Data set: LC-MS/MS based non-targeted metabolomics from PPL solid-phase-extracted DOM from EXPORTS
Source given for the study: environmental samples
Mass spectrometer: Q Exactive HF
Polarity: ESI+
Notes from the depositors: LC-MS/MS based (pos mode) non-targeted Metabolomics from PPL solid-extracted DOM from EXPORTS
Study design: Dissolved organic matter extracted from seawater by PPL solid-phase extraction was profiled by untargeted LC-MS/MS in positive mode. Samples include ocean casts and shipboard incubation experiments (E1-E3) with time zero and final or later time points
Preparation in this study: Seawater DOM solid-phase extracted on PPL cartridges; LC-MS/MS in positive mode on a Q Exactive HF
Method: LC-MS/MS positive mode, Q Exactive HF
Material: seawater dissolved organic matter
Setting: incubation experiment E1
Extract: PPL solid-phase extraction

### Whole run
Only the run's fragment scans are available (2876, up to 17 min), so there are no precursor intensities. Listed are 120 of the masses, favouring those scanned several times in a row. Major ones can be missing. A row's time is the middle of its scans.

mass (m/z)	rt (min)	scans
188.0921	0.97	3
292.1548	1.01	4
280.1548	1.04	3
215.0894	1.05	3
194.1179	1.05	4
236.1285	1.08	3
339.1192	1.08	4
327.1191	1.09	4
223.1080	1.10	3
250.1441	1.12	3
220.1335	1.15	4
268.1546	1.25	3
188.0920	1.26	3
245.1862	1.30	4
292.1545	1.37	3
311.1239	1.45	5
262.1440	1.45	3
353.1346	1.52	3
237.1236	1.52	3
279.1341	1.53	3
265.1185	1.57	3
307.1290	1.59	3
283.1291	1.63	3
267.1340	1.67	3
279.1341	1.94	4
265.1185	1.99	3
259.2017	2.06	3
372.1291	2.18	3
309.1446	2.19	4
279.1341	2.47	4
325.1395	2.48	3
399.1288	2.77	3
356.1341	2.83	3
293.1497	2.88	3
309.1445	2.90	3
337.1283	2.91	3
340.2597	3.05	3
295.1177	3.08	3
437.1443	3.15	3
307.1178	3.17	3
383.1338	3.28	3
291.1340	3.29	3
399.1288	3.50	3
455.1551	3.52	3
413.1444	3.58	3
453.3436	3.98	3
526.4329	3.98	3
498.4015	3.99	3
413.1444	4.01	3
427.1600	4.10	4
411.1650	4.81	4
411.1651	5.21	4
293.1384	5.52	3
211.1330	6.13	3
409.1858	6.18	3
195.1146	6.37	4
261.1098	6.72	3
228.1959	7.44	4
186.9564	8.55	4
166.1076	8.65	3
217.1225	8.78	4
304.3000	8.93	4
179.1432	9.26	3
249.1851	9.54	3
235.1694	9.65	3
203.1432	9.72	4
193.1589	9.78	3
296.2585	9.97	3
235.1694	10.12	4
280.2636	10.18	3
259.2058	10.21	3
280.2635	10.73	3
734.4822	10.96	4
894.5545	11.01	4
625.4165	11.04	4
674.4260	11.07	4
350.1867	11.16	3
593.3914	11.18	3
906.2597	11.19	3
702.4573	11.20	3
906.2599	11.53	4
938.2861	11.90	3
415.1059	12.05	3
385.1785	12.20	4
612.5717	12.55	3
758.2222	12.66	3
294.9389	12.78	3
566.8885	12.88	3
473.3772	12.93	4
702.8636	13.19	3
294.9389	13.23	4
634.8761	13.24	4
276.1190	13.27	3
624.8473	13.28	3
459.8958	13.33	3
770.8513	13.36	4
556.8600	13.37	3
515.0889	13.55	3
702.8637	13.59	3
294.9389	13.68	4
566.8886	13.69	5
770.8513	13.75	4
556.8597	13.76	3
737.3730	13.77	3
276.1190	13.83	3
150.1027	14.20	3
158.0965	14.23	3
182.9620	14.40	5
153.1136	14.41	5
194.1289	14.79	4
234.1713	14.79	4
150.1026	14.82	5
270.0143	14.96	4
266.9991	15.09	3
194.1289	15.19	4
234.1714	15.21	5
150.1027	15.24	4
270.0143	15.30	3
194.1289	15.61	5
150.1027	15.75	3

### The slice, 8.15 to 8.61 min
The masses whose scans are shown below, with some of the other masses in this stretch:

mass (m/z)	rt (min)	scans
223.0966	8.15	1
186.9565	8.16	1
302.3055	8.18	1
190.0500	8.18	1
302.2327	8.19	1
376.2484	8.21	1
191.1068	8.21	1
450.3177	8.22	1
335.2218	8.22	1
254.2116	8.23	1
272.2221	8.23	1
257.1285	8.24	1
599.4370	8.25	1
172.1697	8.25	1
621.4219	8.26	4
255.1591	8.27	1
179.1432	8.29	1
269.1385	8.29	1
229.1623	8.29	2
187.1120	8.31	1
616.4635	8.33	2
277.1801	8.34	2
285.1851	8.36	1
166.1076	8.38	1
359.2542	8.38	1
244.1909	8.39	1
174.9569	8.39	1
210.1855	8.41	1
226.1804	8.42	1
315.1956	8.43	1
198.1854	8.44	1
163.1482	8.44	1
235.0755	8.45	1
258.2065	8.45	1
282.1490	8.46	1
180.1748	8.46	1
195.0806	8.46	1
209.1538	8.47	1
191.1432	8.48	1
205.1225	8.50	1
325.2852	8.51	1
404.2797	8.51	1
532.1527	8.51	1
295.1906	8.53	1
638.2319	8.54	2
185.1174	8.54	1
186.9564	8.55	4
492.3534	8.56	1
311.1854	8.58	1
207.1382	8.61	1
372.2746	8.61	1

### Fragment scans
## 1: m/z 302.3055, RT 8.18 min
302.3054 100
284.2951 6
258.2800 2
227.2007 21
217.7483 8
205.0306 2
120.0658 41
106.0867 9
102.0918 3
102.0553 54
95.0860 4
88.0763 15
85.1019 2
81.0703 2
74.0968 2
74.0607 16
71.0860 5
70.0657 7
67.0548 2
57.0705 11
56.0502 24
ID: Ion formula C18H40NO2+; adduct and structure open.

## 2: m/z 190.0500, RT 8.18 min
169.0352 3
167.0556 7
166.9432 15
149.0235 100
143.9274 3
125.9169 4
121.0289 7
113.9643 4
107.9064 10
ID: Ion formula probably C10H8NO3+.
Assigned peaks:
- 149.0235 C8H5O3+
- 121.0289 C7H5O2+

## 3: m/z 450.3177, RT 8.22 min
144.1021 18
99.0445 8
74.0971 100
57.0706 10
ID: Small ions: 144.1021 C7H14NO2+, 99.0445 C5H7O2+, 74.0971 C4H12N+. Candidate ion formulas, none certain: C21H44N3O7+, score 0.10. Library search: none.

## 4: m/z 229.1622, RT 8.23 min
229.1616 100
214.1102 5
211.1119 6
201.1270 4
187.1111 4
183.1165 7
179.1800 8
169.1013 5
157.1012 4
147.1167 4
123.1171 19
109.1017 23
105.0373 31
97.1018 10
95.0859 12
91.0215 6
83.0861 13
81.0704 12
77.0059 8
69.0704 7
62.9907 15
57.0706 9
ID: Ion formula probably C13H25OS+.
Assigned peaks:
- 229.1616 C13H25OS+ (precursor)
- 179.1800 C13H23+
- 147.1167 C11H15+
- 123.1171 C9H15+
- 109.1017 C8H13+
- 105.0373 C4H9OS+
- 97.1018 C7H13+
- 95.0859 C7H11+
- 91.0215 C3H7OS+
- 83.0861 C6H11+
- 81.0704 C6H9+
- 77.0059 C2H5OS+
- 69.0704 C5H9+
- 62.9907 CH3OS+
- 57.0706 C4H9+

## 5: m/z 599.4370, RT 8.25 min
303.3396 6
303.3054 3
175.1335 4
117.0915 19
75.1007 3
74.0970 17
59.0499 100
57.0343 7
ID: Likely PPG (10), CC(O)COC(C)COC(C)COC(C)COC(C)COC(C)COC(C)COC(C)COC(C)COC(C)CO or a close isomer (C30H62O11, [M+H]+). Likely class: Organooxygen compounds.
Candidates for C30H62O11 [M+H]+, with the chance of each:
- PPG (10), CC(O)COC(C)COC(C)COC(C)COC(C)COC(C)COC(C)COC(C)COC(C)COC(C)CO: 0.45
- CC(O)COC(C)COC(C)COC(C)COC(C)COCC(C)OCC(C)OCC(C)OCC(C)OCC(C)O: 0.11
- none of these: 0.44
Assigned peaks:
- 175.1335 C9H19O3+
- 117.0915 C6H13O2+
- 59.0499 C3H7O+
- 57.0343 C3H5O+

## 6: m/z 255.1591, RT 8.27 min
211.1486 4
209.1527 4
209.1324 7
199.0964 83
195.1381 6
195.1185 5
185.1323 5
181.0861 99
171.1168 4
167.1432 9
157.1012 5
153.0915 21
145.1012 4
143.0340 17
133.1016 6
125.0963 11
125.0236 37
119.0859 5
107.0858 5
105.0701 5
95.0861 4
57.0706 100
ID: C14H23O4+; most likely C14H22O4 as [M+H]+. No structure assigned.
Candidates for C14H22O4 [M+H]+, with the chance of each:
- ditert-butyl (2Z,4E)-hexa-2,4-dienedioate, CC(C)(C)OC(=O)C=CC=CC(=O)OC(C)(C)C: 0.04
- 2,4-ditert-butylhexa-2,4-dienedioic acid, CC(C)(C)C(=CC(=O)O)C=C(C(=O)O)C(C)(C)C: 0.04
- CC(C)COC(=O)C=CC=CC(=O)OCC(C)C (in silico): 0.04
- none of these: 0.88
Assigned peaks:
- 199.0964 C10H15O4+
- 195.1381 C12H19O2+
- 181.0861 C10H13O3+
- 171.1168 C13H15+
- 167.1432 C11H19O+
- 157.1012 C12H13+
- 153.0915 C9H13O2+
- 145.1012 C11H13+
- 143.0340 C6H7O4+
- 133.1016 C10H13+
- 125.0963 C8H13O+
- 125.0236 C6H5O3+
- 119.0859 C9H11+
- 107.0858 C8H11+
- 105.0701 C8H9+
- 95.0861 C7H11+
- 57.0706 C4H9+

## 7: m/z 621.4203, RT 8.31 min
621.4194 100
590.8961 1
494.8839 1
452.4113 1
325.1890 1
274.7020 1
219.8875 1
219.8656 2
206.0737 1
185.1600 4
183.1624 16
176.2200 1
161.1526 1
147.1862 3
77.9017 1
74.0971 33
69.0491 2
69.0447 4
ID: Ion formula probably C30H62NaO11+. This ion alone may not settle the call.

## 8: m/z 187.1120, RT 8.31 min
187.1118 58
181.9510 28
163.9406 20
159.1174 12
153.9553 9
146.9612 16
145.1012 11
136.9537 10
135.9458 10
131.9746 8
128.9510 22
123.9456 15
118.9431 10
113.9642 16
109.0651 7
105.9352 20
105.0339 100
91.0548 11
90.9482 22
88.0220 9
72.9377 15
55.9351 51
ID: Ion formula probably C13H15O+. This ion alone may not settle the call. Much of the strong signal is not assigned to this ion.

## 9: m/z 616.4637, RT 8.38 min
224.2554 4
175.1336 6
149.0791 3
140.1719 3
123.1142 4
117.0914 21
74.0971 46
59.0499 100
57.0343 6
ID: Ion formula C30H66NO11+; adduct and structure open. Likely class: Organooxygen compounds.
Assigned peaks:
- 175.1336 C9H19O3+
- 117.0914 C6H13O2+
- 59.0499 C3H7O+
- 57.0343 C3H5O+

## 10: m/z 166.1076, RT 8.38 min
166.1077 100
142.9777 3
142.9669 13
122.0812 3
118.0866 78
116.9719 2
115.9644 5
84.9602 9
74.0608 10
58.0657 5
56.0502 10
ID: Ion formula C6H16NO4+; adduct and structure open.
Candidates for C6H15NO4 [M+H]+, with the chance of each:
- 2-hydroxy-N,N-bis(2-hydroxyethyl)ethanamine oxide, [O-][N+](CCO)(CCO)CCO: 0.48
- none of these: 0.52
Assigned peaks:
- 166.1077 C6H16NO4+ (precursor)
- 122.0812 C4H12NO3+
- 118.0866 C5H12NO2+
- 74.0608 C3H8NO+
- 58.0657 C3H8N+
- 56.0502 C3H6N+

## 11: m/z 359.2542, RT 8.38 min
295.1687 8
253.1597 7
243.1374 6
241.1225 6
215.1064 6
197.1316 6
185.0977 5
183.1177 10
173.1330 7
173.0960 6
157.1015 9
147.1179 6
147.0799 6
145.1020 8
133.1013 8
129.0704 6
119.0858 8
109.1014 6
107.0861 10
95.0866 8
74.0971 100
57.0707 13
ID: Ion formula probably C18H35N2O5+. This ion alone may not settle the call.
Assigned peaks:
- 185.0977 C13H13O+
- 183.1177 C14H15+
- 173.1330 C13H17+
- 173.0960 C12H13O+
- 157.1015 C12H13+
- 147.1179 C11H15+
- 145.1020 C11H13+
- 133.1013 C10H13+
- 129.0704 C10H9+
- 119.0858 C9H11+
- 109.1014 C8H13+
- 107.0861 C8H11+
- 95.0866 C7H11+
- 74.0971 C4H12N+
- 57.0707 C4H9+

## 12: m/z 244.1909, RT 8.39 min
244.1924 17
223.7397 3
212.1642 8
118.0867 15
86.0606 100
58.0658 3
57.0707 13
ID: C13H26NO3+; most likely C13H25NO3 as [M+H]+. No structure assigned.
Candidates for C13H25NO3 [M+H]+, with the chance of each:
- C9:0 GABA, CCCCCCCCC(=O)NCCCC(=O)O (in silico): 0.08
- Val-C8:0, CCCCCCCC(=O)NC(C(=O)O)C(C)C: 0.07
- none of these: 0.85
Assigned peaks:
- 244.1924 C13H26NO3+ (precursor)
- 118.0867 C5H12NO2+
- 86.0606 C4H8NO+
- 57.0707 C4H9+

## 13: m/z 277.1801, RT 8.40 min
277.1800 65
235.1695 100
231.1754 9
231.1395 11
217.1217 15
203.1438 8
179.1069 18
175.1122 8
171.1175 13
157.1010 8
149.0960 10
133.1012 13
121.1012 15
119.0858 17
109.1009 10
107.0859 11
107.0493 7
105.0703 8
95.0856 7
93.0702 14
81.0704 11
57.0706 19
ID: Ion formula C17H25O3+; adduct and structure open.
Assigned peaks:
- 277.1800 C17H25O3+ (precursor)
- 235.1695 C15H23O2+
- 231.1754 C16H23O+
- 231.1395 C15H19O2+
- 203.1438 C14H19O+
- 179.1069 C11H15O2+
- 175.1122 C12H15O+
- 171.1175 C13H15+
- 157.1010 C12H13+
- 149.0960 C10H13O+
- 133.1012 C10H13+
- 121.1012 C9H13+
- 119.0858 C9H11+
- 109.1009 C8H13+
- 107.0859 C8H11+
- 107.0493 C7H7O+
- 105.0703 C8H9+
- 95.0856 C7H11+
- 93.0702 C7H9+
- 81.0704 C6H9+
- 57.0706 C4H9+

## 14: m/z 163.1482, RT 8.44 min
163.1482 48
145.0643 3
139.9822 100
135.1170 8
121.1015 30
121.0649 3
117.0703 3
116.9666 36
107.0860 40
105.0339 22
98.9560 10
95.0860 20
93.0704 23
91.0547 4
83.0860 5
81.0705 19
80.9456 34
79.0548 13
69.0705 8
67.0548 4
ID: Ion formula C12H19+; adduct and structure open.

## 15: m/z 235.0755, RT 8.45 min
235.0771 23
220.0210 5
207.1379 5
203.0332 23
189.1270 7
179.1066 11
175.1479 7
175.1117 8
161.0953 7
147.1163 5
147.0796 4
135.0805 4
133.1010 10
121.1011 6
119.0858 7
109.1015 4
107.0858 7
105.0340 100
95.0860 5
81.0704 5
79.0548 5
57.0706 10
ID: Ion formula probably C16H11O2+. This scan alone may not settle the call.
Assigned peaks:
- 235.0771 C16H11O2+ (precursor)
- 105.0340 C7H5O+

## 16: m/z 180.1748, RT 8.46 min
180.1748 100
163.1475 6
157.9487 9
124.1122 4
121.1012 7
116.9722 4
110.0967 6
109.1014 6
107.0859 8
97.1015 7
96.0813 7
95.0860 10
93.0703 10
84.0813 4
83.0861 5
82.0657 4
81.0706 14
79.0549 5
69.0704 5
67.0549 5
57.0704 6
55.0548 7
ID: Ion formula C12H22N+; adduct and structure open. Possibly formed in the source.
Assigned peaks:
- 180.1748 C12H22N+ (precursor)
- 124.1122 C8H14N+
- 121.1012 C9H13+
- 110.0967 C7H12N+
- 109.1014 C8H13+
- 107.0859 C8H11+
- 97.1015 C7H13+
- 96.0813 C6H10N+
- 95.0860 C7H11+
- 93.0703 C7H9+
- 84.0813 C5H10N+
- 83.0861 C6H11+
- 82.0657 C5H8N+
- 81.0706 C6H9+
- 79.0549 C6H7+
- 69.0704 C5H9+
- 67.0549 C5H7+
- 57.0704 C4H9+
- 55.0548 C4H7+

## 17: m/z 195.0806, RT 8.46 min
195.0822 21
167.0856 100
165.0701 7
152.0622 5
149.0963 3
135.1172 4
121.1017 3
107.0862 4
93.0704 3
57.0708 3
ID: Ion formula C14H11O+; adduct and structure open.
Assigned peaks:
- 195.0822 C14H11O+ (precursor)
- 167.0856 C13H11+
- 165.0701 C13H9+

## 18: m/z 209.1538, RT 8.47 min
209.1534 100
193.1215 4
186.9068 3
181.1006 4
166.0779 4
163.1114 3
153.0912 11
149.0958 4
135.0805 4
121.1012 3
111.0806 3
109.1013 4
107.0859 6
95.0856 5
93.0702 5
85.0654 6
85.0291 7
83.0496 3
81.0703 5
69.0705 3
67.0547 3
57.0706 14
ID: Ion formula C13H21O2+; adduct and structure open.
Assigned peaks:
- 209.1534 C13H21O2+ (precursor)
- 163.1114 C11H15O+
- 153.0912 C9H13O2+
- 149.0958 C10H13O+
- 135.0805 C9H11O+
- 121.1012 C9H13+
- 111.0806 C7H11O+
- 109.1013 C8H13+
- 107.0859 C8H11+
- 95.0856 C7H11+
- 93.0702 C7H9+
- 85.0654 C5H9O+
- 85.0291 C4H5O2+
- 83.0496 C5H7O+
- 81.0703 C6H9+
- 69.0705 C5H9+
- 67.0547 C5H7+
- 57.0706 C4H9+

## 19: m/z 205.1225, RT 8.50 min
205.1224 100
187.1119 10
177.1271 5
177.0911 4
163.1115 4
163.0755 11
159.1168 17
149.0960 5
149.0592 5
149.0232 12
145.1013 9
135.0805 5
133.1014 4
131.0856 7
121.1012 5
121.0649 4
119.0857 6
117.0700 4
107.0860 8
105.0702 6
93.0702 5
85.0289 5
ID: Ion formula C13H17O2+; adduct and structure open.
Assigned peaks:
- 205.1224 C13H17O2+ (precursor)
- 187.1119 C13H15O+
- 177.1271 C12H17O+
- 177.0911 C11H13O2+
- 163.1115 C11H15O+
- 163.0755 C10H11O2+
- 159.1168 C12H15+
- 149.0960 C10H13O+
- 145.1013 C11H13+
- 135.0805 C9H11O+
- 133.1014 C10H13+
- 131.0856 C10H11+
- 121.1012 C9H13+
- 121.0649 C8H9O+
- 119.0857 C9H11+
- 117.0700 C9H9+
- 107.0860 C8H11+
- 105.0702 C8H9+
- 93.0702 C7H9+
- 85.0289 C4H5O2+

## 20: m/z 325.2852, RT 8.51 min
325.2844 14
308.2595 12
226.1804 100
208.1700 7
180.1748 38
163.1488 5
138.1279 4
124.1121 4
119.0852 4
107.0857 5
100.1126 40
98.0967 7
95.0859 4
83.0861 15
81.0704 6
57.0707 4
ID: Ion formula C19H37N2O2+; adduct and structure open.
Assigned peaks:
- 325.2844 C19H37N2O2+ (precursor)
- 308.2595 C19H34NO2+
- 226.1804 C13H24NO2+
- 208.1700 C13H22NO+
- 180.1748 C12H22N+
- 163.1488 C12H19+
- 138.1279 C9H16N+
- 107.0857 C8H11+
- 100.1126 C6H14N+
- 98.0967 C6H12N+
- 83.0861 C6H11+
- 81.0704 C6H9+

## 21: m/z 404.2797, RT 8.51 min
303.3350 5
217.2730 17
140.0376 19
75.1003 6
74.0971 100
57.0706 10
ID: Ion formula probably C24H38NO4+. This ion alone may not settle the call.
Assigned peaks:
- 74.0971 C4H12N+
- 57.0706 C4H9+

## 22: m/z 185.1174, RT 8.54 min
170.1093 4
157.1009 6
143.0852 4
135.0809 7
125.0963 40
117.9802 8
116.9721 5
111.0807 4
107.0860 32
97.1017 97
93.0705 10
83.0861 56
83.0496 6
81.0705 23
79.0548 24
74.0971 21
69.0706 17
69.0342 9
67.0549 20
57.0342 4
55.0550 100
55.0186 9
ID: Ion formula C10H17O3+; adduct and structure open.
Candidates for C10H18O4 [M+H-H2O]+, with the chance of each:
- COC(=O)CCCCCCCC(=O)O: 0.22
- Sebacic acid, O=C(O)CCCCCCCCC(=O)O: 0.04
- none of these: 0.74
Assigned peaks:
- 135.0809 C9H11O+
- 125.0963 C8H13O+
- 111.0807 C7H11O+
- 107.0860 C8H11+
- 97.1017 C7H13+
- 93.0705 C7H9+
- 83.0861 C6H11+
- 83.0496 C5H7O+
- 81.0705 C6H9+
- 79.0548 C6H7+
- 69.0706 C5H9+
- 69.0342 C4H5O+
- 67.0549 C5H7+
- 55.0550 C4H7+
- 55.0186 C3H3O+

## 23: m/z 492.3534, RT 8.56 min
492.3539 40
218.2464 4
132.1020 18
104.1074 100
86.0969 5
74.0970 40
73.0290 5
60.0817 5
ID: Small ions: 132.1020 C6H14NO2+, 104.1074 C5H14NO+, 74.0970 C4H12N+, 73.0290 C3H5O2+. Possible markers: 104.1074 (choline). Candidate ion formulas, none certain: C25H50NO8+, score 0.90. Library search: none.

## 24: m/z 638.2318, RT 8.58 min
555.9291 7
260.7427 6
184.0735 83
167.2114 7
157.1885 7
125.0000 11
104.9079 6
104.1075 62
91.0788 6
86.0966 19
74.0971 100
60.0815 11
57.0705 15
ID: Small ions: 104.1075 C5H14NO+, 86.0966 C5H12N+, 74.0971 C4H12N+, 57.0705 C4H9+. Possible markers: 104.1075 (choline). Candidate ion formulas, none certain: C30H37N3NaO11+, score 0.24. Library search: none.

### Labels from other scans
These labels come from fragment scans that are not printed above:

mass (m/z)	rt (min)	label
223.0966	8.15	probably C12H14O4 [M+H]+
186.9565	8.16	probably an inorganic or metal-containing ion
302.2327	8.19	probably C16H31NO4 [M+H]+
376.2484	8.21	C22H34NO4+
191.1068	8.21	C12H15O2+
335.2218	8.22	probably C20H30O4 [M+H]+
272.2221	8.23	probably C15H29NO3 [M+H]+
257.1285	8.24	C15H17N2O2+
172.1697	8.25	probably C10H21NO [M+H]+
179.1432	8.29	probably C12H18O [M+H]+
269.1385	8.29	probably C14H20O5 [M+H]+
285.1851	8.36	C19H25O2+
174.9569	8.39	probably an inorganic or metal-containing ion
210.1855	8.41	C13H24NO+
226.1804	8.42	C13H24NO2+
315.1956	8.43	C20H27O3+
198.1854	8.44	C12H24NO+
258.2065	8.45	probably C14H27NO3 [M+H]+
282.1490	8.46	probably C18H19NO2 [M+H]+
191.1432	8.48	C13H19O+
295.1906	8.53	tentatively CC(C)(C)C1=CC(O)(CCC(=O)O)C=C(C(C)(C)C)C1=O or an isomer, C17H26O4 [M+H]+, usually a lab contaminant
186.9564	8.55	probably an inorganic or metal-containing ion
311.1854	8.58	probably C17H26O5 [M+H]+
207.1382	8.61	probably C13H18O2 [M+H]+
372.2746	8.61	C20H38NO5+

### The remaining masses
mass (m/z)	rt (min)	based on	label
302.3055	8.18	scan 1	probably C18H40NO2+
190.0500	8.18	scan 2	tentatively C10H8NO3+
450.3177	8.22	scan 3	unlabelled
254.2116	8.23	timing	probably [M+H-H2O]+ of the molecule that gives 272.2221 (C15H29NO3)
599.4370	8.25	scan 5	likely PPG (10) or an isomer, C30H62O11 [M+H]+, usually a lab contaminant
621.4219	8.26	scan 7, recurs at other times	tentatively C30H62NaO11+ (perhaps background, or a peak's tail)
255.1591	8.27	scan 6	probably C14H22O4 [M+H]+
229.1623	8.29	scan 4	tentatively C13H25OS+
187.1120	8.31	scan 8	tentatively C13H15O+ (the spectrum may be mixed)
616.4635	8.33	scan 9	C30H66NO11+
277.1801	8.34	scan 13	C17H25O3+
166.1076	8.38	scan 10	C6H16NO4+
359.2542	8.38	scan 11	tentatively C18H35N2O5+
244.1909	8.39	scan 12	probably C13H25NO3 [M+H]+
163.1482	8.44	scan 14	probably C12H19+
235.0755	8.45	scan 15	tentatively C16H11O2+
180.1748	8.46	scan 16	C12H22N+
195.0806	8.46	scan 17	C14H11O+
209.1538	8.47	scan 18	C13H21O2+
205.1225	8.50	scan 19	C13H17O2+
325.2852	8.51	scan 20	C19H37N2O2+
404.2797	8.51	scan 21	tentatively C24H38NO4+
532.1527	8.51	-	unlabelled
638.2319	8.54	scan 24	unlabelled
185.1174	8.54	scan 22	C10H17O3+
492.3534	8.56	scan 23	unlabelled

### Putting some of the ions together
- At 8.23 min, 2 masses probably come from one molecule, C15H29NO3: 272.2221 [M+H]+ and 254.2116 [M+H-H2O]+.